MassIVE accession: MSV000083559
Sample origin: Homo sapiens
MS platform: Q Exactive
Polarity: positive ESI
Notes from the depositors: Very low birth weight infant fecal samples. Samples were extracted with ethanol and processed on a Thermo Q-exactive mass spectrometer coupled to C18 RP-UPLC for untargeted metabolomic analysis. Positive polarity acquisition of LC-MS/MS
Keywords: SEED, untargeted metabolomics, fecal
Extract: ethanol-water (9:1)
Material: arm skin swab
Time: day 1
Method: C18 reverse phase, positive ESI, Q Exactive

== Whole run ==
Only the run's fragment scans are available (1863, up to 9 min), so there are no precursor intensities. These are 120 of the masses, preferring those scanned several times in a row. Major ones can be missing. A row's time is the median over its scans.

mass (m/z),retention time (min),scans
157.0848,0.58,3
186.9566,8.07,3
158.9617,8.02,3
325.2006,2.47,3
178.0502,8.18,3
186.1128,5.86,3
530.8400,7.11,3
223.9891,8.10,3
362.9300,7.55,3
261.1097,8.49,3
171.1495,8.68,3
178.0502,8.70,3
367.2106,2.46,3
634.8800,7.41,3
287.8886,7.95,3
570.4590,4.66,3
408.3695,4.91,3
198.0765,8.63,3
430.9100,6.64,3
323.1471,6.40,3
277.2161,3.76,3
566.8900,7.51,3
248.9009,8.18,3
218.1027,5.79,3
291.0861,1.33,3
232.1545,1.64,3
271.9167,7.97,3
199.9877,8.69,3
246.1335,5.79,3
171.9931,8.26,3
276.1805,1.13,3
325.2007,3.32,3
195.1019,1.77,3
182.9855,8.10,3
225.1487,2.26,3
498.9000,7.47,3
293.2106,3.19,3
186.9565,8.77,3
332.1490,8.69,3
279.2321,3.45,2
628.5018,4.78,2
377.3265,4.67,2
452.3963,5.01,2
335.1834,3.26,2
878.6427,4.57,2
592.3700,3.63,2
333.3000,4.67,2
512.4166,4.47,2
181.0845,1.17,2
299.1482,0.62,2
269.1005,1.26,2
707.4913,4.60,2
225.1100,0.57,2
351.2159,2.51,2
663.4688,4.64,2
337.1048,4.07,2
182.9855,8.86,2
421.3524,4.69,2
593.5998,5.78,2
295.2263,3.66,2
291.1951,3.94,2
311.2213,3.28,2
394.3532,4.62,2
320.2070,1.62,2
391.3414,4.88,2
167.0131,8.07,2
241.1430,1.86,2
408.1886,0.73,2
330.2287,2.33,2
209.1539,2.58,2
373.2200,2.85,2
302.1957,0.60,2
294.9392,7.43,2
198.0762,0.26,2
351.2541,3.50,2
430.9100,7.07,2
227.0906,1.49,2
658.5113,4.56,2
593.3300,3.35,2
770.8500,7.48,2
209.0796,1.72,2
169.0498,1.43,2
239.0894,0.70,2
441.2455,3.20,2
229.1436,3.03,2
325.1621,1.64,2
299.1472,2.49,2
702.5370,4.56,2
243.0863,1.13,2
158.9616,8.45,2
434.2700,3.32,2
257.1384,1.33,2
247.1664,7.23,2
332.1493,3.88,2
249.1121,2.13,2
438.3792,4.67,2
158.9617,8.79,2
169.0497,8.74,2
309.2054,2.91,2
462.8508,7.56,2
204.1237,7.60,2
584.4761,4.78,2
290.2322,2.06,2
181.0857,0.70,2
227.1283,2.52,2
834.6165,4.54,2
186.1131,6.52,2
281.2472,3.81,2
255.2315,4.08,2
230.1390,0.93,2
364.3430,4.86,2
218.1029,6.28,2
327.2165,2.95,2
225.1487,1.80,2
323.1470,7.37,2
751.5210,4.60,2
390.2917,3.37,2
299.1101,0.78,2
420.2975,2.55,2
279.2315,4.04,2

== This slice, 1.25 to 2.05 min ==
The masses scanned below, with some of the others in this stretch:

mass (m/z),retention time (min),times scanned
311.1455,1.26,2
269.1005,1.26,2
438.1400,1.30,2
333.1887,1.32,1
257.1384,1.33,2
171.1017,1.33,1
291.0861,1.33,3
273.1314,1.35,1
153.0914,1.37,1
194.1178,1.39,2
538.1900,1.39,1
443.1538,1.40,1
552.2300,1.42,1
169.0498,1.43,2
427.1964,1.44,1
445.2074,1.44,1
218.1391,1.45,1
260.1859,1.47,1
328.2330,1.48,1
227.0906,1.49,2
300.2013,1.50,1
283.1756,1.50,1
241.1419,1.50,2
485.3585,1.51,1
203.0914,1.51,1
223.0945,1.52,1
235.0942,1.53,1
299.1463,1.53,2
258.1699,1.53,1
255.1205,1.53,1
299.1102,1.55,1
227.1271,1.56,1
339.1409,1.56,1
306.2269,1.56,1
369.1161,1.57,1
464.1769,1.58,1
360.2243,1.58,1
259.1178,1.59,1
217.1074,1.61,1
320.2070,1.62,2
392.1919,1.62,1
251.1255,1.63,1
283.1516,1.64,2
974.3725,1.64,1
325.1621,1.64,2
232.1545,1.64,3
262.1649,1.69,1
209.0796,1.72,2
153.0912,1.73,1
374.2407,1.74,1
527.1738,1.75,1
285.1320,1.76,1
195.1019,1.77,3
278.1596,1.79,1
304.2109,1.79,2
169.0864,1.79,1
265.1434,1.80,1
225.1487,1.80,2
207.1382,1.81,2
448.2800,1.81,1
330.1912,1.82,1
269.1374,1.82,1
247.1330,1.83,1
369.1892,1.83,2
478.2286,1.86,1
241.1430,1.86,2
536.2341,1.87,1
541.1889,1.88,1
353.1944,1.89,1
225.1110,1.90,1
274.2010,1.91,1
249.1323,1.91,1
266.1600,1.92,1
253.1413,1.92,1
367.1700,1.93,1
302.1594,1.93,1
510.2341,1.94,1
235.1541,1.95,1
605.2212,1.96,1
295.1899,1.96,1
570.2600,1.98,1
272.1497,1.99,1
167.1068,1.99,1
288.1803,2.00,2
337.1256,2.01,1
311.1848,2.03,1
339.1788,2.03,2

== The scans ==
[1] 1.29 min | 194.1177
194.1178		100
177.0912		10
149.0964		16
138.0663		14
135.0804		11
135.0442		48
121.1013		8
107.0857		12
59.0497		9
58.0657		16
C11H16NO2+; most likely C11H15NO2 as [M+H]+. No structure assigned.
Peaks:
  m/z 58.0657 C3H8N+
  m/z 59.0497 C3H7O+
  m/z 107.0857 C8H11+
  m/z 121.1013 C9H13+
  m/z 135.0442 C8H7O2+
  m/z 135.0804 C9H11O+
  m/z 149.0964 C10H13O+
  m/z 177.0912 C11H13O2+
  m/z 194.1178 precursor

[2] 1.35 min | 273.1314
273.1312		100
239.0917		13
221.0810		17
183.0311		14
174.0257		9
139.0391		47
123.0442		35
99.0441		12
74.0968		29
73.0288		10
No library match. No confident formula. Low-mass fragments fit 74.0968 C4H12N+, 73.0288 C3H5O2+.

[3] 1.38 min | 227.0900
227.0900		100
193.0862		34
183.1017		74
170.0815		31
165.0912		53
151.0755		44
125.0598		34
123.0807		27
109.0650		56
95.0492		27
C11H15O5+; most likely C11H14O5 as [M+H]+. No structure assigned. A better scan would help confirm this.
Peaks:
  m/z 95.0492 C6H7O+
  m/z 109.0650 C7H9O+
  m/z 125.0598 C7H9O2+
  m/z 151.0755 C9H11O2+
  m/z 165.0912 C10H13O2+
  m/z 183.1017 C10H15O3+
  m/z 227.0900 precursor

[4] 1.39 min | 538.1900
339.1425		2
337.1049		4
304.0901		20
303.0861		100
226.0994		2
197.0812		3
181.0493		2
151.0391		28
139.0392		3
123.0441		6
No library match. Tentative formulas, best first: C29H32NO7S+ 0.16.

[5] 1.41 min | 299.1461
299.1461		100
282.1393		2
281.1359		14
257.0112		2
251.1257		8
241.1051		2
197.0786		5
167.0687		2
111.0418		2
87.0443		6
C13H24NaO6+; most likely C13H24O6 as [M+Na]+. No structure assigned. A better scan would help confirm this.
Peaks:
  m/z 87.0443 C4H7O2+
  m/z 111.0418 C4H8NaO2+
  m/z 167.0687 C7H12NaO3+
  m/z 197.0786 C8H14NaO4+
  m/z 241.1051 C10H18NaO5+
  m/z 251.1257 C12H20NaO4+
  m/z 281.1359 C13H22NaO5+
  m/z 299.1461 precursor

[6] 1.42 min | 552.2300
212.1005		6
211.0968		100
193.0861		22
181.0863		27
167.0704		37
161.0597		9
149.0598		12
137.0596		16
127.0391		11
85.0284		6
Tentative composition C23H38NO14+.
Peaks:
  m/z 85.0284 C4H5O2+
  m/z 127.0391 C6H7O3+
  m/z 137.0596 C8H9O2+
  m/z 149.0598 C9H9O2+
  m/z 161.0597 C10H9O2+
  m/z 167.0704 C9H11O3+
  m/z 181.0863 C10H13O3+
  m/z 193.0861 C11H13O3+
  m/z 211.0968 C11H15O4+

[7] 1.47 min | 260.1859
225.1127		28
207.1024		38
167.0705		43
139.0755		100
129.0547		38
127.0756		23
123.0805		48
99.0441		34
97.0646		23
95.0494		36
C13H26NO4+; most likely C13H22O4 as [M+NH4]+. No structure assigned. A better scan would help confirm this.
Peaks:
  m/z 95.0494 C6H7O+
  m/z 97.0646 C6H9O+
  m/z 99.0441 C5H7O2+
  m/z 127.0756 C7H11O2+
  m/z 129.0547 C6H9O3+
  m/z 139.0755 C8H11O2+

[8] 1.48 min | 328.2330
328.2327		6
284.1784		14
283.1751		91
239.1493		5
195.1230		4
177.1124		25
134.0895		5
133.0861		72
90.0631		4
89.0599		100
[M+NH4]+ of C14H30O7; best candidate, uncertain: CCOCCOCCOCCOCCOCCOCCO. Likely class: Organooxygen compounds.
Peaks:
  m/z 89.0599 C4H9O2+
  m/z 133.0861 C6H13O3+
  m/z 177.1124 C8H17O4+
  m/z 195.1230 C8H19O5+
  m/z 239.1493 C10H23O6+
  m/z 283.1751 C12H27O7+
  m/z 328.2327 precursor
Candidates for C14H30O7 [M+NH4]+, with the chance of each:
  CCOCCOCCOCCOCCOCCOCCO: 63%
  none of these: 37%

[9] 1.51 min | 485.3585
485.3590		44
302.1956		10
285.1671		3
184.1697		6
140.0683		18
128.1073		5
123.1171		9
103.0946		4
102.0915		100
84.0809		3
[M+H]+ of C26H48N2O6, probably CC1(C)CC(OC(=O)CCC(=O)OC2CC(C)(C)N(CCO)C(C)(C)C2)CC(C)(C)N1CCO. Likely class: Piperidines.
Peaks:
  m/z 102.0915 C5H12NO+
  m/z 123.1171 C9H15+
  m/z 128.1073 C7H14NO+
  m/z 184.1697 C11H22NO+
  m/z 302.1956 C15H28NO5+
  m/z 485.3590 precursor
Candidates for C26H48N2O6 [M+H]+, with the chance of each:
  CC1(C)CC(OC(=O)CCC(=O)OC2CC(C)(C)N(CCO)C(C)(C)C2)CC(C)(C)N1CCO: 71%
  CCON1C(C)(C)CC(OC(=O)CCC(=O)OC2CC(C)(C)N(OCC)C(C)(C)C2)CC1(C)C: 4%
  none of these: 25%

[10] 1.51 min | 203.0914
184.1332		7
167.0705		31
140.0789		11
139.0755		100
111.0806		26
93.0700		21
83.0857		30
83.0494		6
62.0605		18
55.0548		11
C9H15O5+; most likely C9H14O5 as [M+H]+. No structure assigned.
Peaks:
  m/z 55.0548 C4H7+
  m/z 83.0494 C5H7O+
  m/z 83.0857 C6H11+
  m/z 93.0700 C7H9+
  m/z 111.0806 C7H11O+
  m/z 139.0755 C8H11O2+
  m/z 167.0705 C9H11O3+

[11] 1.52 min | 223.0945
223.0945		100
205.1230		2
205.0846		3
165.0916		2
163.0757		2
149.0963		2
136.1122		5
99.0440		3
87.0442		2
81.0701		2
Tentative composition C10H16NaO4+.
Peaks:
  m/z 81.0701 C6H9+
  m/z 87.0442 C4H7O2+
  m/z 99.0440 C5H7O2+
  m/z 149.0963 C10H13O+
  m/z 163.0757 C10H11O2+
  m/z 165.0916 C10H13O2+
  m/z 205.0846 C10H14NaO3+
  m/z 223.0945 precursor

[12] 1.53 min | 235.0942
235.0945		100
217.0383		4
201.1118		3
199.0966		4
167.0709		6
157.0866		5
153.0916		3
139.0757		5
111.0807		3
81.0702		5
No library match. No confident formula. Low-mass fragments fit 157.0866 C8H13O3+, 81.0702 C6H9+.

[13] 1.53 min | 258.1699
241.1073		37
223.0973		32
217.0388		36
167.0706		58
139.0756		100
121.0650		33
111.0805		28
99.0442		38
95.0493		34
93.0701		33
C13H24NO4+; most likely C13H20O4 as [M+NH4]+. No structure assigned.
Peaks:
  m/z 93.0701 C7H9+
  m/z 95.0493 C6H7O+
  m/z 99.0442 C5H7O2+
  m/z 111.0805 C7H11O+
  m/z 121.0650 C8H9O+
  m/z 139.0756 C8H11O2+

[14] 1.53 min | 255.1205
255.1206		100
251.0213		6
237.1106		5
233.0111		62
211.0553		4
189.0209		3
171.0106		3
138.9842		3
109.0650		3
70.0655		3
Tentative composition C11H20NaO5+. A better scan would help confirm this.

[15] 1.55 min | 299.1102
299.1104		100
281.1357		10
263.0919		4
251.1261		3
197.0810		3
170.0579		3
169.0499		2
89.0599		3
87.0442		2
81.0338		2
Tentative composition C12H20NaO7+. The call may need more than this one scan.
Peaks:
  m/z 81.0338 C5H5O+
  m/z 87.0442 C4H7O2+
  m/z 89.0599 C4H9O2+
  m/z 169.0499 C8H9O4+
  m/z 170.0579 C8H10O4+•
  m/z 197.0810 C10H13O4+
  m/z 299.1104 precursor
Candidates for C12H20O7 [M+Na]+, with the chance of each:
  Triethyl citrate, CCOC(=O)CC(O)(CC(=O)OCC)C(=O)OCC: 51%
  CCOC(=O)C(O)C1CCC(C(O)C(=O)OCC)O1: 3%
  none of these: 46%

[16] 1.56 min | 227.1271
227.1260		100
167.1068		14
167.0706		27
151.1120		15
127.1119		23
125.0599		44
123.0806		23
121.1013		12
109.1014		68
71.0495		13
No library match. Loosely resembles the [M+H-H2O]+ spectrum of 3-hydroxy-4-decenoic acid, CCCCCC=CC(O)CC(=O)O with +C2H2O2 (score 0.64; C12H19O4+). Tentative formulas, best first: C12H19O4+ 0.88. The first would be C12H18O4 as [M+H]+. If C12H19O4+: assigned ions: 167.1068 C10H15O2+, 167.0706 C9H11O3+, 151.1120 C10H15O+, 127.1119 C8H15O+, 125.0599 C7H9O2+, 121.1013 C9H13+, 109.1014 C8H13+, 71.0495 C4H7O+. Precursor loses C2H4O2 to 167.1068.

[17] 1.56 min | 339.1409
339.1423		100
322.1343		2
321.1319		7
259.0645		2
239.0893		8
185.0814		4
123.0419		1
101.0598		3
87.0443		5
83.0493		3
C15H24NaO7+; most likely C15H24O7 as [M+Na]+. No structure assigned.
Peaks:
  m/z 83.0493 C5H7O+
  m/z 87.0443 C4H7O2+
  m/z 101.0598 C5H9O2+
  m/z 123.0419 C5H8NaO2+
  m/z 185.0814 C9H13O4+
  m/z 239.0893 C10H16NaO5+
  m/z 321.1319 C15H22NaO6+
  m/z 339.1423 precursor

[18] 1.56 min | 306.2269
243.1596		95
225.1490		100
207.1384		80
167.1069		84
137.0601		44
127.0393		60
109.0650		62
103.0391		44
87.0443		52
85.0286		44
C15H32NO5+; most likely C15H28O5 as [M+NH4]+. No structure assigned.
Peaks:
  m/z 85.0286 C4H5O2+
  m/z 87.0443 C4H7O2+
  m/z 103.0391 C4H7O3+
  m/z 109.0650 C7H9O+
  m/z 127.0393 C6H7O3+
  m/z 137.0601 C8H9O2+
  m/z 167.1069 C10H15O2+
  m/z 207.1384 C13H19O2+
  m/z 225.1490 C13H21O3+
  m/z 243.1596 C13H23O4+

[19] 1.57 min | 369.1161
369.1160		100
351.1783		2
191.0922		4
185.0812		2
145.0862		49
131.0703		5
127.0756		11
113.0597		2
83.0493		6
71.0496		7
C15H22NaO9+; most likely C15H22O9 as [M+Na]+. No structure assigned. A better scan would help confirm this.
Peaks:
  m/z 71.0496 C4H7O+
  m/z 83.0493 C5H7O+
  m/z 113.0597 C6H9O2+
  m/z 127.0756 C7H11O2+
  m/z 131.0703 C6H11O3+
  m/z 145.0862 C7H13O3+
  m/z 185.0812 C9H13O4+
  m/z 191.0922 C8H15O5+
  m/z 369.1160 precursor

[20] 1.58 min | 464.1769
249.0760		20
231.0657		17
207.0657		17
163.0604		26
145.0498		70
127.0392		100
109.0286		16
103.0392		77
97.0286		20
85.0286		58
[M+NH4]+ of C19H26O12; a weak lead is COc1cc(OC2OC(COC(=O)CC(C)(O)CC(=O)O)C(O)C(O)C2O)ccc1O or something close to it.
Peaks:
  m/z 85.0286 C4H5O2+
  m/z 97.0286 C5H5O2+
  m/z 103.0392 C4H7O3+
  m/z 109.0286 C6H5O2+
  m/z 127.0392 C6H7O3+
  m/z 145.0498 C6H9O4+
  m/z 163.0604 C6H11O5+
  m/z 207.0657 C11H11O4+
  m/z 231.0657 C13H11O4+
  m/z 249.0760 C13H13O5+
Candidates for C19H26O12 [M+NH4]+, with the chance of each:
  COc1cc(OC2OC(COC(=O)CC(C)(O)CC(=O)O)C(O)C(O)C2O)ccc1O: 28%
  none of these: 72%

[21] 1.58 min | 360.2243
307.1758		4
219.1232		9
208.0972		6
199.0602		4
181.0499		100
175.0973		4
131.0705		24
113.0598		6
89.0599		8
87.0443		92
Tentative composition C14H34NO9+.
Peaks:
  m/z 87.0443 C4H7O2+
  m/z 89.0599 C4H9O2+
  m/z 113.0598 C6H9O2+
  m/z 131.0705 C6H11O3+
  m/z 175.0973 C8H15O4+
  m/z 181.0499 C9H9O4+
  m/z 307.1758 C14H27O7+

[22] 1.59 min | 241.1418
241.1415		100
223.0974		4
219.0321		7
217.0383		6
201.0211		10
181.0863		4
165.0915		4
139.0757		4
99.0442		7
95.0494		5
Elutes with scan 13, and together they fit one molecule, C13H20O4, as [M+NH4]+ there and [M+H]+ here. From this scan alone: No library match. No confident formula.

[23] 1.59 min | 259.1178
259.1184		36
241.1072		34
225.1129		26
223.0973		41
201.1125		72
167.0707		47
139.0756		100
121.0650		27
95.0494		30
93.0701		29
Tentative composition C12H19O6+.
Peaks:
  m/z 93.0701 C7H9+
  m/z 95.0494 C6H7O+
  m/z 121.0650 C8H9O+
  m/z 139.0756 C8H11O2+
  m/z 167.0707 C9H11O3+
  m/z 201.1125 C10H17O4+
  m/z 223.0973 C12H15O4+
  m/z 241.1072 C12H17O5+
  m/z 259.1184 precursor

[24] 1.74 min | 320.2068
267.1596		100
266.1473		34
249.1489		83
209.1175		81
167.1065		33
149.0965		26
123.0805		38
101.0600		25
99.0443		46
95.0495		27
C15H30NO6+; most likely C15H26O6 as [M+NH4]+. No structure assigned.
Peaks:
  m/z 95.0495 C6H7O+
  m/z 99.0443 C5H7O2+
  m/z 101.0600 C5H9O2+
  m/z 149.0965 C10H13O+
  m/z 167.1065 C10H15O2+
  m/z 209.1175 C12H17O3+
  m/z 249.1489 C15H21O3+
  m/z 267.1596 C15H23O4+

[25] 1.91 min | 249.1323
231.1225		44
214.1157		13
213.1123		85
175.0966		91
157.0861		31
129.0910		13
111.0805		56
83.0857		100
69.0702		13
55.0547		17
A weak lead: MG 8:1;O2, C11H20O6, [M+H]+.
Peaks:
  m/z 55.0547 C4H7+
  m/z 69.0702 C5H9+
  m/z 83.0857 C6H11+
  m/z 111.0805 C7H11O+
  m/z 129.0910 C7H13O2+
  m/z 157.0861 C8H13O3+
  m/z 175.0966 C8H15O4+
  m/z 213.1123 C11H17O4+
  m/z 231.1225 C11H19O5+

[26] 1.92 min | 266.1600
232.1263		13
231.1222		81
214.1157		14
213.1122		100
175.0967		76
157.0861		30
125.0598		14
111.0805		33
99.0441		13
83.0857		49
Appears at about the same time as scan 25, and together they fit one molecule, C11H20O6, as [M+H]+ there and [M+NH4]+ here. A weak lead: MG 8:1;O2, C11H20O6, [M+NH4]+.
Peaks:
  m/z 83.0857 C6H11+
  m/z 99.0441 C5H7O2+
  m/z 111.0805 C7H11O+
  m/z 125.0598 C7H9O2+
  m/z 157.0861 C8H13O3+
  m/z 175.0967 C8H15O4+
  m/z 213.1122 C11H17O4+
  m/z 231.1222 C11H19O5+

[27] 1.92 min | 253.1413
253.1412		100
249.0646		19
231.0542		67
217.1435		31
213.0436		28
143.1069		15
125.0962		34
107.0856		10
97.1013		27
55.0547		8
Tentative composition C12H22NaO4+. The call may need more than this one scan.
Peaks:
  m/z 55.0547 C4H7+
  m/z 97.1013 C7H13+
  m/z 107.0856 C8H11+
  m/z 125.0962 C8H13O+
  m/z 143.1069 C8H15O2+
  m/z 217.1435 C11H21O4+
  m/z 253.1412 precursor

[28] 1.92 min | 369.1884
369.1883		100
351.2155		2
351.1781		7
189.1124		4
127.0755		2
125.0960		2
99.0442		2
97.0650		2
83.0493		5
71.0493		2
Tentative composition C17H30NaO7+.
Peaks:
  m/z 71.0493 C4H7O+
  m/z 83.0493 C5H7O+
  m/z 97.0650 C6H9O+
  m/z 99.0442 C5H7O2+
  m/z 125.0960 C8H13O+
  m/z 127.0755 C7H11O2+
  m/z 189.1124 C9H17O4+
  m/z 351.1781 C17H28NaO6+
  m/z 369.1883 precursor

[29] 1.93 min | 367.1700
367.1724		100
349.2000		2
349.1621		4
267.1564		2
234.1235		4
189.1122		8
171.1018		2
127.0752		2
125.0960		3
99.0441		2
Tentative composition C17H28NaO7+. A better scan would help confirm this.
Peaks:
  m/z 99.0441 C5H7O2+
  m/z 125.0960 C8H13O+
  m/z 127.0752 C7H11O2+
  m/z 171.1018 C9H15O3+
  m/z 189.1122 C9H17O4+
  m/z 267.1564 C13H24NaO4+
  m/z 349.1621 C17H26NaO6+
  m/z 367.1724 precursor

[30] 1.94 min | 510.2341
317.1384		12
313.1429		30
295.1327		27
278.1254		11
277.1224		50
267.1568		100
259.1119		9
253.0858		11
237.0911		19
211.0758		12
C25H36NO10+; most likely C25H32O10 as [M+NH4]+. No structure assigned.

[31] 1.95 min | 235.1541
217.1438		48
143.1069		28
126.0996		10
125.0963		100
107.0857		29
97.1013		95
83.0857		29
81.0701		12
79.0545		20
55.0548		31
A weak lead: MG 8:0;O, C11H22O5, [M+H]+.
Peaks:
  m/z 55.0548 C4H7+
  m/z 79.0545 C6H7+
  m/z 81.0701 C6H9+
  m/z 83.0857 C6H11+
  m/z 97.1013 C7H13+
  m/z 107.0857 C8H11+
  m/z 125.0963 C8H13O+
  m/z 143.1069 C8H15O2+
  m/z 217.1438 C11H21O4+

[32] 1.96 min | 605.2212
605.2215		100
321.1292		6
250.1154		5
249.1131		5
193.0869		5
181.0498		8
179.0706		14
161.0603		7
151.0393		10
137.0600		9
[M+Na]+ of C28H38O13; a weak lead is Lyoniresinol 9'-glucoside, COc1cc(C2c3c(cc(OC)c(O)c3OC)CC(CO)C2COC2OC(CO)C(O)C(O)C2O)cc(OC)c1O or something close to it.
Peaks:
  m/z 137.0600 C8H9O2+
  m/z 151.0393 C8H7O3+
  m/z 161.0603 C10H9O2+
  m/z 179.0706 C10H11O3+
  m/z 181.0498 C9H9O4+
  m/z 193.0869 C11H13O3+
  m/z 249.1131 C14H17O4+
  m/z 605.2215 precursor
Candidates for C28H38O13 [M+Na]+, with the chance of each:
  Lyoniresinol 9'-glucoside, COc1cc(C2c3c(cc(OC)c(O)c3OC)CC(CO)C2COC2OC(CO)C(O)C(O)C2O)cc(OC)c1O: 36%
  Lyoniresinol 9-glucoside, COc1cc(C2c3c(cc(OC)c(O)c3OC)CC(COC3OC(CO)C(O)C(O)C3O)C2CO)cc(OC)c1O: 5%
  none of these: 59%

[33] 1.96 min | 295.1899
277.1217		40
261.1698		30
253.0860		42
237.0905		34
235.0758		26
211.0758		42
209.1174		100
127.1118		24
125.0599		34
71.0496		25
Tentative composition C17H27O4+.
Peaks:
  m/z 71.0496 C4H7O+
  m/z 125.0599 C7H9O2+
  m/z 127.1118 C8H15O+
  m/z 209.1174 C12H17O3+

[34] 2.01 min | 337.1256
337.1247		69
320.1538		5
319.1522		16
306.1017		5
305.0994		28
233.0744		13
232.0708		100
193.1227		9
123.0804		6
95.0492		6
C15H22NaO7+; most likely C15H22O7 as [M+Na]+. No structure assigned.
Peaks:
  m/z 95.0492 C6H7O+
  m/z 193.1227 C12H17O2+
  m/z 232.0708 C11H13NaO4+•
  m/z 305.0994 C14H18NaO6+
  m/z 337.1247 precursor
Candidates for C15H22O7 [M+Na]+, with the chance of each:
  COc1cc(C=CCO)cc(OC)c1OC(CO)C(O)CO (in silico): 22%
  none of these: 78%

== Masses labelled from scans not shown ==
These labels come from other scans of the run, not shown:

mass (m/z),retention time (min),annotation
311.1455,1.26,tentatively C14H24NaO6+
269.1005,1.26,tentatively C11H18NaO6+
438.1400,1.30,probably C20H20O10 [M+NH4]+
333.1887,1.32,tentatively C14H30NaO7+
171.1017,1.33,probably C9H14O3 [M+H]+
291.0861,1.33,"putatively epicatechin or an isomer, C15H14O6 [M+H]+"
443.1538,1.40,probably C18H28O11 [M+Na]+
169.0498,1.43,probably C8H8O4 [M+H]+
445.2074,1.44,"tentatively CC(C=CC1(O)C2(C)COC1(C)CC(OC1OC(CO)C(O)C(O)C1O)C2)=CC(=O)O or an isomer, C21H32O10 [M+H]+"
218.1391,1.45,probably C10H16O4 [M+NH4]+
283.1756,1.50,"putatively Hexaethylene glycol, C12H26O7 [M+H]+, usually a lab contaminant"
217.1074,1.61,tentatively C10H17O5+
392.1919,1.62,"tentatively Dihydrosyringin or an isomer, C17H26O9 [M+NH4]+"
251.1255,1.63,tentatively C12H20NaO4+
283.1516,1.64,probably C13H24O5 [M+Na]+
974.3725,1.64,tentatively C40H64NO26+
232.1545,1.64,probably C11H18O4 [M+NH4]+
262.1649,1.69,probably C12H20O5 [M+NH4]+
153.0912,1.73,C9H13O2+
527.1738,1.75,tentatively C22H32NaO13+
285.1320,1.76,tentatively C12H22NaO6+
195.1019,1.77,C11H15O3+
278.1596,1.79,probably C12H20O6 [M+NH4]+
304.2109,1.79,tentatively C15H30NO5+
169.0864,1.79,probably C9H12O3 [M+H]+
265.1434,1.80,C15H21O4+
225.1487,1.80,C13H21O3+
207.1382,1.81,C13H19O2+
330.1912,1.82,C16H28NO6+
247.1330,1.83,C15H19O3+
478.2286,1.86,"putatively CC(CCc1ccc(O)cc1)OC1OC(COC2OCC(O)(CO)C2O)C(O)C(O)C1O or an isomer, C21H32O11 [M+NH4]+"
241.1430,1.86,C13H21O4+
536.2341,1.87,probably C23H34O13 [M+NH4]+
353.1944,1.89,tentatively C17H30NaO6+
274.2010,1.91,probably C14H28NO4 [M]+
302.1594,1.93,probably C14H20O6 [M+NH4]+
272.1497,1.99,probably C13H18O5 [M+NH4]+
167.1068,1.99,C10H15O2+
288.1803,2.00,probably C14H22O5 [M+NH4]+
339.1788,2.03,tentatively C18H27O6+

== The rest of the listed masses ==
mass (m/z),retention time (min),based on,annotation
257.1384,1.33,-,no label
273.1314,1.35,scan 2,no label
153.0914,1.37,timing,probably [M+H-H2O]+ of the molecule that gives 171.1017 (C9H14O3)
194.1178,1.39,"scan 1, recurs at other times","probably C11H15NO2 [M+H]+ (perhaps background, or a peak's tail)"
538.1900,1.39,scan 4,no label
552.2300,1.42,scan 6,tentatively C23H38NO14+
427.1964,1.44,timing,probably [M+H-H2O]+ of the molecule that gives 445.2074 (C21H32O10)
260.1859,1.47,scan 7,probably C13H22O4 [M+NH4]+
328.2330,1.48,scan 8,"tentatively CCOCCOCCOCCOCCOCCOCCO, C14H30O7 [M+NH4]+, usually a lab contaminant"
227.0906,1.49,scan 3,probably C11H14O5 [M+H]+
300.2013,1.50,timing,"probably [M+NH4]+ of the molecule that gives 283.1756 (putatively Hexaethylene glycol), usually a lab contaminant"
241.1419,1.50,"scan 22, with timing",probably [M+H]+ of the molecule that gives 258.1699 (C13H20O4)
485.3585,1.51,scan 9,"likely CC1(C)CC(OC(=O)CCC(=O)OC2CC(C)(C)N(CCO)C(C)(C)C2)CC(C)(C)N1CCO, C26H48N2O6 [M+H]+, usually a lab contaminant"
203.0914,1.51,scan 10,probably C9H14O5 [M+H]+
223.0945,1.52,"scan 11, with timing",probably [M+Na]+ of the molecule that gives 218.1391 (C10H16O4)
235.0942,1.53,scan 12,no label
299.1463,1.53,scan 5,probably C13H24O6 [M+Na]+
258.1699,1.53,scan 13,probably C13H20O4 [M+NH4]+
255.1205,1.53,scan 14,tentatively C11H20NaO5+
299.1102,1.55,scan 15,tentatively C12H20NaO7+
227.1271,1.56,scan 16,no label
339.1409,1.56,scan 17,probably C15H24O7 [M+Na]+
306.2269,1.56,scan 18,probably C15H28O5 [M+NH4]+
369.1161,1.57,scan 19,probably C15H22O9 [M+Na]+
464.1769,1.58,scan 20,"tentatively COc1cc(OC2OC(COC(=O)CC(C)(O)CC(=O)O)C(O)C(O)C2O)ccc1O or an isomer, C19H26O12 [M+NH4]+"
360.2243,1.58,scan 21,tentatively C14H34NO9+
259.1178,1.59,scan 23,tentatively C12H19O6+
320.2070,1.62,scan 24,probably C15H26O6 [M+NH4]+
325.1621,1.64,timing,probably [M+Na]+ of the molecule that gives 320.2070 (C15H26O6)
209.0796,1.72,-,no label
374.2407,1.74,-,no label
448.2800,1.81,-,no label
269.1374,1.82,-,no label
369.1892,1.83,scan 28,tentatively C17H30NaO7+
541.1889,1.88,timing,probably [M+Na]+ of the molecule that gives 536.2341 (C23H34O13)
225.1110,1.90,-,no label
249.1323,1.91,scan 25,"tentatively MG 8:1;O2, C11H20O6 [M+H]+"
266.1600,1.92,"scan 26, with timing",probably [M+NH4]+ of the molecule that gives 249.1323 (tentatively MG 8:1;O2)
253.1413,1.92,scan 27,tentatively C12H22NaO4+
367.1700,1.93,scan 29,tentatively C17H28NaO7+
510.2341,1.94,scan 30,probably C25H32O10 [M+NH4]+
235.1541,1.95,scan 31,"tentatively MG 8:0;O, C11H22O5 [M+H]+"
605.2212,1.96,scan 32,"tentatively Lyoniresinol 9'-glucoside or an isomer, C28H38O13 [M+Na]+"
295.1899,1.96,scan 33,tentatively C17H27O4+
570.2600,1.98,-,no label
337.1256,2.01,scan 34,probably C15H22O7 [M+Na]+
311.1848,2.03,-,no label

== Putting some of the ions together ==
- At 1.33 min, 2 masses probably come from one molecule, C9H14O3: 171.1017 [M+H]+ and 153.0914 [M+H-H2O]+.
- At 1.44 min, 2 masses probably come from one molecule, tentatively CC(C=CC1(O)C2(C)COC1(C)CC(OC1OC(CO)C(O)C(O)C1O)C2)=CC(=O)O or an isomer (C21H32O10): 445.2074 [M+H]+ and 427.1964 [M+H-H2O]+.
- At 1.45 min, 2 masses probably come from one molecule, C10H16O4: 218.1391 [M+NH4]+ and 223.0945 [M+Na]+.
- At 1.50 min, 2 masses probably come from one molecule, putatively Hexaethylene glycol (C12H26O7), usually a lab contaminant: 283.1756 [M+H]+ and 300.2013 [M+NH4]+.
- At 1.53 min, 2 masses probably come from one molecule, C13H20O4: 258.1699 [M+NH4]+ and 241.1419 [M+H]+.
- At 1.62 min, 2 masses probably come from one molecule, C15H26O6: 320.2070 [M+NH4]+ and 325.1621 [M+Na]+.
- At 1.87 min, 2 masses probably come from one molecule, C23H34O13: 536.2341 [M+NH4]+ and 541.1889 [M+Na]+.
- At 1.91 min, 2 masses probably come from one molecule, tentatively MG 8:1;O2 (C11H20O6): 249.1323 [M+H]+ and 266.1600 [M+NH4]+.